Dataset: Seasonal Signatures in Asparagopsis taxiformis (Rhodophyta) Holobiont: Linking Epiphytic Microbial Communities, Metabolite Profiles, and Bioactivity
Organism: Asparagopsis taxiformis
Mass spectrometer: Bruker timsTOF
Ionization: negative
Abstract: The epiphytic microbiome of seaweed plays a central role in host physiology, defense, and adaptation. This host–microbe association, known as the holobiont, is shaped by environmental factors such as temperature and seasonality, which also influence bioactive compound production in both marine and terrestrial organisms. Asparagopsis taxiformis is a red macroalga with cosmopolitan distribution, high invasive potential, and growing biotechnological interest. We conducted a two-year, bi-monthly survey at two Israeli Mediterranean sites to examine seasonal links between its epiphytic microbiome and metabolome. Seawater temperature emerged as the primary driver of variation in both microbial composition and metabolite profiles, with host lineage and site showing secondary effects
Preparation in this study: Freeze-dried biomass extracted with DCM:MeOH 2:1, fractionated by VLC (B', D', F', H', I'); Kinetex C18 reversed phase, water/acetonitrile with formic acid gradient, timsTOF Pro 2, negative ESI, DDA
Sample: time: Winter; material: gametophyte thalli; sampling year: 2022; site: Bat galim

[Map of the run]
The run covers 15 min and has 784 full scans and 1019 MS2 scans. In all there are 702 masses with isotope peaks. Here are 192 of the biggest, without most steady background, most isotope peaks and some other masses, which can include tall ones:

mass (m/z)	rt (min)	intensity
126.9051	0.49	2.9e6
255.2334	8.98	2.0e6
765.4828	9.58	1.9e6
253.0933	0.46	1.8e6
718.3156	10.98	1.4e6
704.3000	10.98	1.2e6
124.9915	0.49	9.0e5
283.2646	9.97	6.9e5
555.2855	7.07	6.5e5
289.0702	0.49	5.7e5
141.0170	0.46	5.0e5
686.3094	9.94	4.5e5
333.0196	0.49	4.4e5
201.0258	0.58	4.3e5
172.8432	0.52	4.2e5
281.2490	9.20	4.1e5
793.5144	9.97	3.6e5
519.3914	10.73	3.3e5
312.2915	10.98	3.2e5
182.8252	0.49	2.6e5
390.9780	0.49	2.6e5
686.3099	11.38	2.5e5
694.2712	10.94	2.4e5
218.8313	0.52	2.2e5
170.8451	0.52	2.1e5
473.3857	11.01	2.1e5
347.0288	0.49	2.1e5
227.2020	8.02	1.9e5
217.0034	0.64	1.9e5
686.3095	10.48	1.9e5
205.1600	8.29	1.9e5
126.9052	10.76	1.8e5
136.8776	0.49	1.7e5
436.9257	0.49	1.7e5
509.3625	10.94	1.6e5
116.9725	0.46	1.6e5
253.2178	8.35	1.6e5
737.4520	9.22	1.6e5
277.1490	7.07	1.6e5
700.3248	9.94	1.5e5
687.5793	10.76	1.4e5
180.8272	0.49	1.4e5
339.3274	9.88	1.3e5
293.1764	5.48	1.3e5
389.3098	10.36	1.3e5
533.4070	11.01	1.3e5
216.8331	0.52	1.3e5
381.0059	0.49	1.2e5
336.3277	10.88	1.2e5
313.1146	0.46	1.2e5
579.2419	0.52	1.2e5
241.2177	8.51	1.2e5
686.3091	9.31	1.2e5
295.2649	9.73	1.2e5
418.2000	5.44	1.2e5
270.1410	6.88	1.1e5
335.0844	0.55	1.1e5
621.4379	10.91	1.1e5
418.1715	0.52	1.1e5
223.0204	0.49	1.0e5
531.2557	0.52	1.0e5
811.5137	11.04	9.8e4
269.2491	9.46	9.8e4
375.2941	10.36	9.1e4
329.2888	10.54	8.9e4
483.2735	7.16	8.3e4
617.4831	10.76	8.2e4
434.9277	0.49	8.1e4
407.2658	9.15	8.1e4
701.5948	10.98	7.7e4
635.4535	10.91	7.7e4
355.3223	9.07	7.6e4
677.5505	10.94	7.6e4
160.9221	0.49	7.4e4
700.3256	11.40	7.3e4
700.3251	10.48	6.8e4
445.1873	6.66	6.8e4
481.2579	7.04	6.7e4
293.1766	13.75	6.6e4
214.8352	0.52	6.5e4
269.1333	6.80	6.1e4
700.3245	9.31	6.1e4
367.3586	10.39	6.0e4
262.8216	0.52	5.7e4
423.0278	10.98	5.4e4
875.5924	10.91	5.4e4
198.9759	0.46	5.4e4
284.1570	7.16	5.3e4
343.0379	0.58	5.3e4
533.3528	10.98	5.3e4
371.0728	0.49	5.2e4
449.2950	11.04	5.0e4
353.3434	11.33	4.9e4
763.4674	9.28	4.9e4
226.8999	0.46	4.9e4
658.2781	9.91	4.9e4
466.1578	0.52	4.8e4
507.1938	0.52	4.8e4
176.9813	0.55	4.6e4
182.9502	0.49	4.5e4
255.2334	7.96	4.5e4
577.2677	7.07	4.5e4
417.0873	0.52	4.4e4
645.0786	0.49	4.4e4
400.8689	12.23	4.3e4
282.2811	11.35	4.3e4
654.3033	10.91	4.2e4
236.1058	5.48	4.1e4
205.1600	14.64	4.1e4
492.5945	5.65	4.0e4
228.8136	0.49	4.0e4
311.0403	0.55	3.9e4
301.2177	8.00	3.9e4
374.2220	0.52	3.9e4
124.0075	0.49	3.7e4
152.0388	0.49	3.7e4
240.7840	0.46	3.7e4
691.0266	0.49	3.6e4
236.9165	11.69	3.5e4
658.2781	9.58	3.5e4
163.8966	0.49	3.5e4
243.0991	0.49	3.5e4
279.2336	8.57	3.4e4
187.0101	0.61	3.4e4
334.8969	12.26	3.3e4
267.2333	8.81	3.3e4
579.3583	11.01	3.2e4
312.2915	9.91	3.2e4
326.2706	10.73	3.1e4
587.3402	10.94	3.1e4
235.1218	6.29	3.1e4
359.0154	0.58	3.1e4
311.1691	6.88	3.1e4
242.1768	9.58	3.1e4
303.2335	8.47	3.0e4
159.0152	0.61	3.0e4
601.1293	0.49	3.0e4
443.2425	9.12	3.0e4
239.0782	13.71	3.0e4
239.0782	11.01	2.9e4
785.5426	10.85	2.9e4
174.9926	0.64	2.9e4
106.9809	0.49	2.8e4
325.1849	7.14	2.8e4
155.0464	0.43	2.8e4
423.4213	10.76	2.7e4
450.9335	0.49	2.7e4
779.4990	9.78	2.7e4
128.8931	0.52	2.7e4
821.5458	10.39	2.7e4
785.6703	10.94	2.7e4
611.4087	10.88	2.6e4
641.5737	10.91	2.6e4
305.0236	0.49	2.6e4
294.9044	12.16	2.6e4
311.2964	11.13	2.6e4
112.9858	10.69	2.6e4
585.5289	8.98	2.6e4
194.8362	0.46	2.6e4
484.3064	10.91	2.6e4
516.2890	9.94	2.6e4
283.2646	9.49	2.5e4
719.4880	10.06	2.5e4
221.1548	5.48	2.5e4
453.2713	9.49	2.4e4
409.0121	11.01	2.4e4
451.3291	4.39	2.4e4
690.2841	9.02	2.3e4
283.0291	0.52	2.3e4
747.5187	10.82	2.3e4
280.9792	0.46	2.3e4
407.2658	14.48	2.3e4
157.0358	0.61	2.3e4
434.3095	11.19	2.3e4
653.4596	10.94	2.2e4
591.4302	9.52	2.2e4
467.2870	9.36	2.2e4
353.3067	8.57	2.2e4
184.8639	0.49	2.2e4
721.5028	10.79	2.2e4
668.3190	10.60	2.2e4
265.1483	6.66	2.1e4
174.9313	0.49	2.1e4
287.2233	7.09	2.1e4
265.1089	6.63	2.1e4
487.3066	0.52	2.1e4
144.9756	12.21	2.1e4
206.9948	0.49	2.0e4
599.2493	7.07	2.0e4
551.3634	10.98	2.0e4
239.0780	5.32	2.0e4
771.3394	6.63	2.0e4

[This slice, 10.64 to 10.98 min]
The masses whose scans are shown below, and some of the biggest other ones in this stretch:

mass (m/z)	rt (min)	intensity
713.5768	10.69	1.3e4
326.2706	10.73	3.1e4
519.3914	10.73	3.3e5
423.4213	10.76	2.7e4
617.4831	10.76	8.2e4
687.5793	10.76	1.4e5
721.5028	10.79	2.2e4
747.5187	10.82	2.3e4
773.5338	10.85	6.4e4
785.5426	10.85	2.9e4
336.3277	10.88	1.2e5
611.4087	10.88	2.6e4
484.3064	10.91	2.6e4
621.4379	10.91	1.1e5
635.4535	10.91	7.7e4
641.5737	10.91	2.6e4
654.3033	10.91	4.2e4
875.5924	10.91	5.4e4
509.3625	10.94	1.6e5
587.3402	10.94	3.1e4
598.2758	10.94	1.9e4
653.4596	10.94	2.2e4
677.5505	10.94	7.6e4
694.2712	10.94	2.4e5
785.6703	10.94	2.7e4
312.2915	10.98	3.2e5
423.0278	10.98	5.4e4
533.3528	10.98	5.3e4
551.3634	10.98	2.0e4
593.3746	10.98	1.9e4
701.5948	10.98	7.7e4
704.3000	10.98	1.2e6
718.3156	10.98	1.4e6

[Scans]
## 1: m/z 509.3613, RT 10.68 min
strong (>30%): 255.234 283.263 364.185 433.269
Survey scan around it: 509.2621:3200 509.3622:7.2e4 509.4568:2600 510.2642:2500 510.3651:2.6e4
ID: Best ion formula, uncertain: C27H54ClO6-. This ion alone may not settle the call.

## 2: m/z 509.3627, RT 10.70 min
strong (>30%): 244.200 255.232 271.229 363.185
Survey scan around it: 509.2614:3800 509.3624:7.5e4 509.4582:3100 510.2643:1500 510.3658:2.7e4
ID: Best ion formula, uncertain: C33H49O4-. A better scan would help confirm this.

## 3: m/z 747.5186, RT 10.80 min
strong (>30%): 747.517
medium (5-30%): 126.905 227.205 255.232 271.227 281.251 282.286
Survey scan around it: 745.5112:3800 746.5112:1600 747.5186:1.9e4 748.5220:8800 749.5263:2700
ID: Best ion formula, uncertain: C40H76O10P-. A better scan would help confirm this.

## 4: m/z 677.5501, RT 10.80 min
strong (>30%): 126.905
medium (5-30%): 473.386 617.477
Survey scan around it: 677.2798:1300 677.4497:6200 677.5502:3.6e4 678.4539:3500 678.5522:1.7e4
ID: Best ion formula, uncertain: C39H78ClO6-. This ion alone may not settle the call. Much of the strong signal is not assigned to this ion.

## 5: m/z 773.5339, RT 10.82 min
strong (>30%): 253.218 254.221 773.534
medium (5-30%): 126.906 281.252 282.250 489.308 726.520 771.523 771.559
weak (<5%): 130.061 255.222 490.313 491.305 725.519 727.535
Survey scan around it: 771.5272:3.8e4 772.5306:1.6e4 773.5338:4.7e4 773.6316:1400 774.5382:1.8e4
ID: Likely formula C42H79O10P ([M-H]-, ion C42H78O10P-).

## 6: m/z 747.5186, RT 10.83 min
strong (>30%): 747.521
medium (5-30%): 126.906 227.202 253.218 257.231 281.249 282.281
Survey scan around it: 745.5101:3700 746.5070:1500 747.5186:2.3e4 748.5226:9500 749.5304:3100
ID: Best ion formula, uncertain: C40H76O10P-.

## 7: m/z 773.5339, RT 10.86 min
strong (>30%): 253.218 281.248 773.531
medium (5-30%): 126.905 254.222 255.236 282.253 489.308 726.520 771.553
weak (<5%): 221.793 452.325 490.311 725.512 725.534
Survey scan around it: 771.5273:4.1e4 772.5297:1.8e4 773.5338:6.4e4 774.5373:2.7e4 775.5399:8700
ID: Likely formula C42H79O10P ([M-H]-, ion C42H78O10P-). (p = 0.79).
Annotated peaks: 253.218 C16H29O2-; 281.248 C18H33O2-; 725.512 C41H74O8P- (CH4O2 lost); 726.520 C41H75O8P-•; 773.531 precursor

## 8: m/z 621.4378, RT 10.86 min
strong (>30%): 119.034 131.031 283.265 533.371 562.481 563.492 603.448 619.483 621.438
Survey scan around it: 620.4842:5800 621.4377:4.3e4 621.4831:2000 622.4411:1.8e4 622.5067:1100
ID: Best ion formula, uncertain: C36H61O8-. Much of the strong signal is not assigned to this ion.

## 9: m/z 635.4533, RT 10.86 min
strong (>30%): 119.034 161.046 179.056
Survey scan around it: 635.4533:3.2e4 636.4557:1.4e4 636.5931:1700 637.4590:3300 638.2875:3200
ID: Daucosterol, CCC(CCC(C)C1CCC2C3CC=C4CC(OC5OC(CO)C(O)C(O)C5O)CCC4(C)C3CCC12C)C(C)C or a close isomer (C35H60O6, [M+CH3COO]-). (p = 0.93).
Candidates for C35H60O6 [M+CH3COO]-, with the chance of each: 0.43 Daucosterol, CCC(CCC(C)C1CCC2C3CC=C4CC(OC5OC(CO)C(O)C(O)C5O)CCC4(C)C3CCC12C)C(C)C; 0.05 CCC(CCC(C)C1CCC2C3CC=C4CC(OC5OC(CO)C(O)C(O)C5O)CCC4(C)C3CC(C)C12)C(C)C; 0.04 CCC(CCC(C)C1CCC2C1CCC1C3(C)CCC(OC4OC(CO)C(O)C(O)C4O)CC3=CCC21C)C(C)C; 0.48 not listed
Annotated peaks: 119.034 C4H7O4-; 161.046 C6H9O5-; 179.056 C6H11O6-

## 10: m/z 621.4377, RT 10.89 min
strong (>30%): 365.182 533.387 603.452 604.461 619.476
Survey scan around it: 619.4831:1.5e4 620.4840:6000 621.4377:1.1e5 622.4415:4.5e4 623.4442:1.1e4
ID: Comes out with scan 9, and together they fit one molecule, C35H60O6, as [M+CH3COO]- there and [M+HCOO]- here. The ion is then C36H61O8-.

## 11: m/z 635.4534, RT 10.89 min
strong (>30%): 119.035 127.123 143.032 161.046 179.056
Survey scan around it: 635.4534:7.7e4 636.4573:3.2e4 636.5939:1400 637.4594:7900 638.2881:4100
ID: [M+CH3COO]- of C35H60O6; probably Daucosterol, CCC(CCC(C)C1CCC2C3CC=C4CC(OC5OC(CO)C(O)C(O)C5O)CCC4(C)C3CCC12C)C(C)C or a near isomer. (p = 0.90).
Candidates for C35H60O6 [M+CH3COO]-, with the chance of each: 0.42 Daucosterol, CCC(CCC(C)C1CCC2C3CC=C4CC(OC5OC(CO)C(O)C(O)C5O)CCC4(C)C3CCC12C)C(C)C; 0.05 CCC(CCC(C)C1CCC2C3CC=C4CC(OC5OC(CO)C(O)C(O)C5O)CCC4(C)C3CC(C)C12)C(C)C; 0.04 CCC(CCC(C)C1CCC2C1CCC1C3(C)CCC(OC4OC(CO)C(O)C(O)C4O)CC3=CCC21C)C(C)C; 0.49 not listed
Annotated peaks: 119.035 C4H7O4-; 161.046 C6H9O5-; 179.056 C6H11O6-

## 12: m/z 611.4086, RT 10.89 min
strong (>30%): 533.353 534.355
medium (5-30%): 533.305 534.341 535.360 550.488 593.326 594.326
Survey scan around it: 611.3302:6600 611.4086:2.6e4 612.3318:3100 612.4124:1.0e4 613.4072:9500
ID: Comes out with scan 9, and the two masses fit one molecule, C35H60O6, as [M+CH3COO]- there and [M+Cl]- here. That would make the ion C35H60ClO6-.

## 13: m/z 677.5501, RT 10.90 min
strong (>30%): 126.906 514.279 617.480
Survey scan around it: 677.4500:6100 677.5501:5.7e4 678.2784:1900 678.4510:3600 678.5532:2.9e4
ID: Likely inorganic or metal-containing ion. A better scan would help confirm this. (p = 0.78)

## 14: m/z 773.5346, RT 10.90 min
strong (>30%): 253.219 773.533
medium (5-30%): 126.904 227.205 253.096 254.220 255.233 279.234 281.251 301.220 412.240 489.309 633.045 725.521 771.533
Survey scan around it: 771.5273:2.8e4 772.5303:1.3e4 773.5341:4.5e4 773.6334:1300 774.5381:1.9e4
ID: The ion is C42H78O10P-. A better scan would help confirm this.

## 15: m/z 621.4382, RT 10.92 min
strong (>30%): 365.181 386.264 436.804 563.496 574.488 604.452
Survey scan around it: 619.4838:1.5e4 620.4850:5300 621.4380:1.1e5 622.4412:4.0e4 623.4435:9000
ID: Elutes with scan 9, and the two masses fit one molecule, C35H60O6, as [M+CH3COO]- there and [M+HCOO]- here. That would make the ion C36H61O8-.

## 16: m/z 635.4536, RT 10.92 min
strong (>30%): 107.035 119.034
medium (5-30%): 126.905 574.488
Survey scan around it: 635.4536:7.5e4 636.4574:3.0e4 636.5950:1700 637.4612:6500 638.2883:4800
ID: The ion is C37H63O8-. A better scan would help confirm this.

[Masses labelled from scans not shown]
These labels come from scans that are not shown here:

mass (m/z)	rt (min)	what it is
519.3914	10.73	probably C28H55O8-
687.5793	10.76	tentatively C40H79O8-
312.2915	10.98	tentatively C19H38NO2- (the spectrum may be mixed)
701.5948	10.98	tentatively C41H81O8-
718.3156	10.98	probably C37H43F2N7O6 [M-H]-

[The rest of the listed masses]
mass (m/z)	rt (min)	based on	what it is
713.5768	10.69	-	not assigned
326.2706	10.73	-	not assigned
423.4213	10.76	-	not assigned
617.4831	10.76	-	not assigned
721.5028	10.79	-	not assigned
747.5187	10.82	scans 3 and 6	tentatively C40H76O10P-
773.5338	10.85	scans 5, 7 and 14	probably C42H79O10P [M-H]-
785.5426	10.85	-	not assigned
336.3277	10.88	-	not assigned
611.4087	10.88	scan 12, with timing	probably [M+Cl]- of the molecule that gives 635.4535 (Daucosterol or an isomer)
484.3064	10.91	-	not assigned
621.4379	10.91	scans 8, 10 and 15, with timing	probably [M+HCOO]- of the molecule that gives 635.4535 (Daucosterol or an isomer)
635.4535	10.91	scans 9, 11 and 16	Daucosterol or an isomer, C35H60O6 [M+CH3COO]-
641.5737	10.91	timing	probably [M-H]- of the molecule that gives 701.5948 (tentatively C39H78O6)
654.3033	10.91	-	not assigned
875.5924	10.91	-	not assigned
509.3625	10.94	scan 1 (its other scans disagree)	tentatively C27H54ClO6-
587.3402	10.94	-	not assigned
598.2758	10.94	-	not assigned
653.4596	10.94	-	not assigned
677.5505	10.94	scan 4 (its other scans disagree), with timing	probably [M+Cl]- of the molecule that gives 701.5948 (tentatively C39H78O6)
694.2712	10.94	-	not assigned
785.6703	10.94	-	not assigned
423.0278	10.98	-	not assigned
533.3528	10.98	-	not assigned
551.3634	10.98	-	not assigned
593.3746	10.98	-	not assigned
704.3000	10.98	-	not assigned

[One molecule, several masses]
- At 10.91 min, 3 masses probably come from one molecule, Daucosterol or an isomer (C35H60O6): 635.4535 [M+CH3COO]-, 621.4379 [M+HCOO]- and 611.4087 [M+Cl]-.
- At 10.98 min, 3 masses probably come from one molecule, C39H78O6: 701.5948 [M+CH3COO]-, 641.5737 [M-H]- and 677.5505 [M+Cl]-.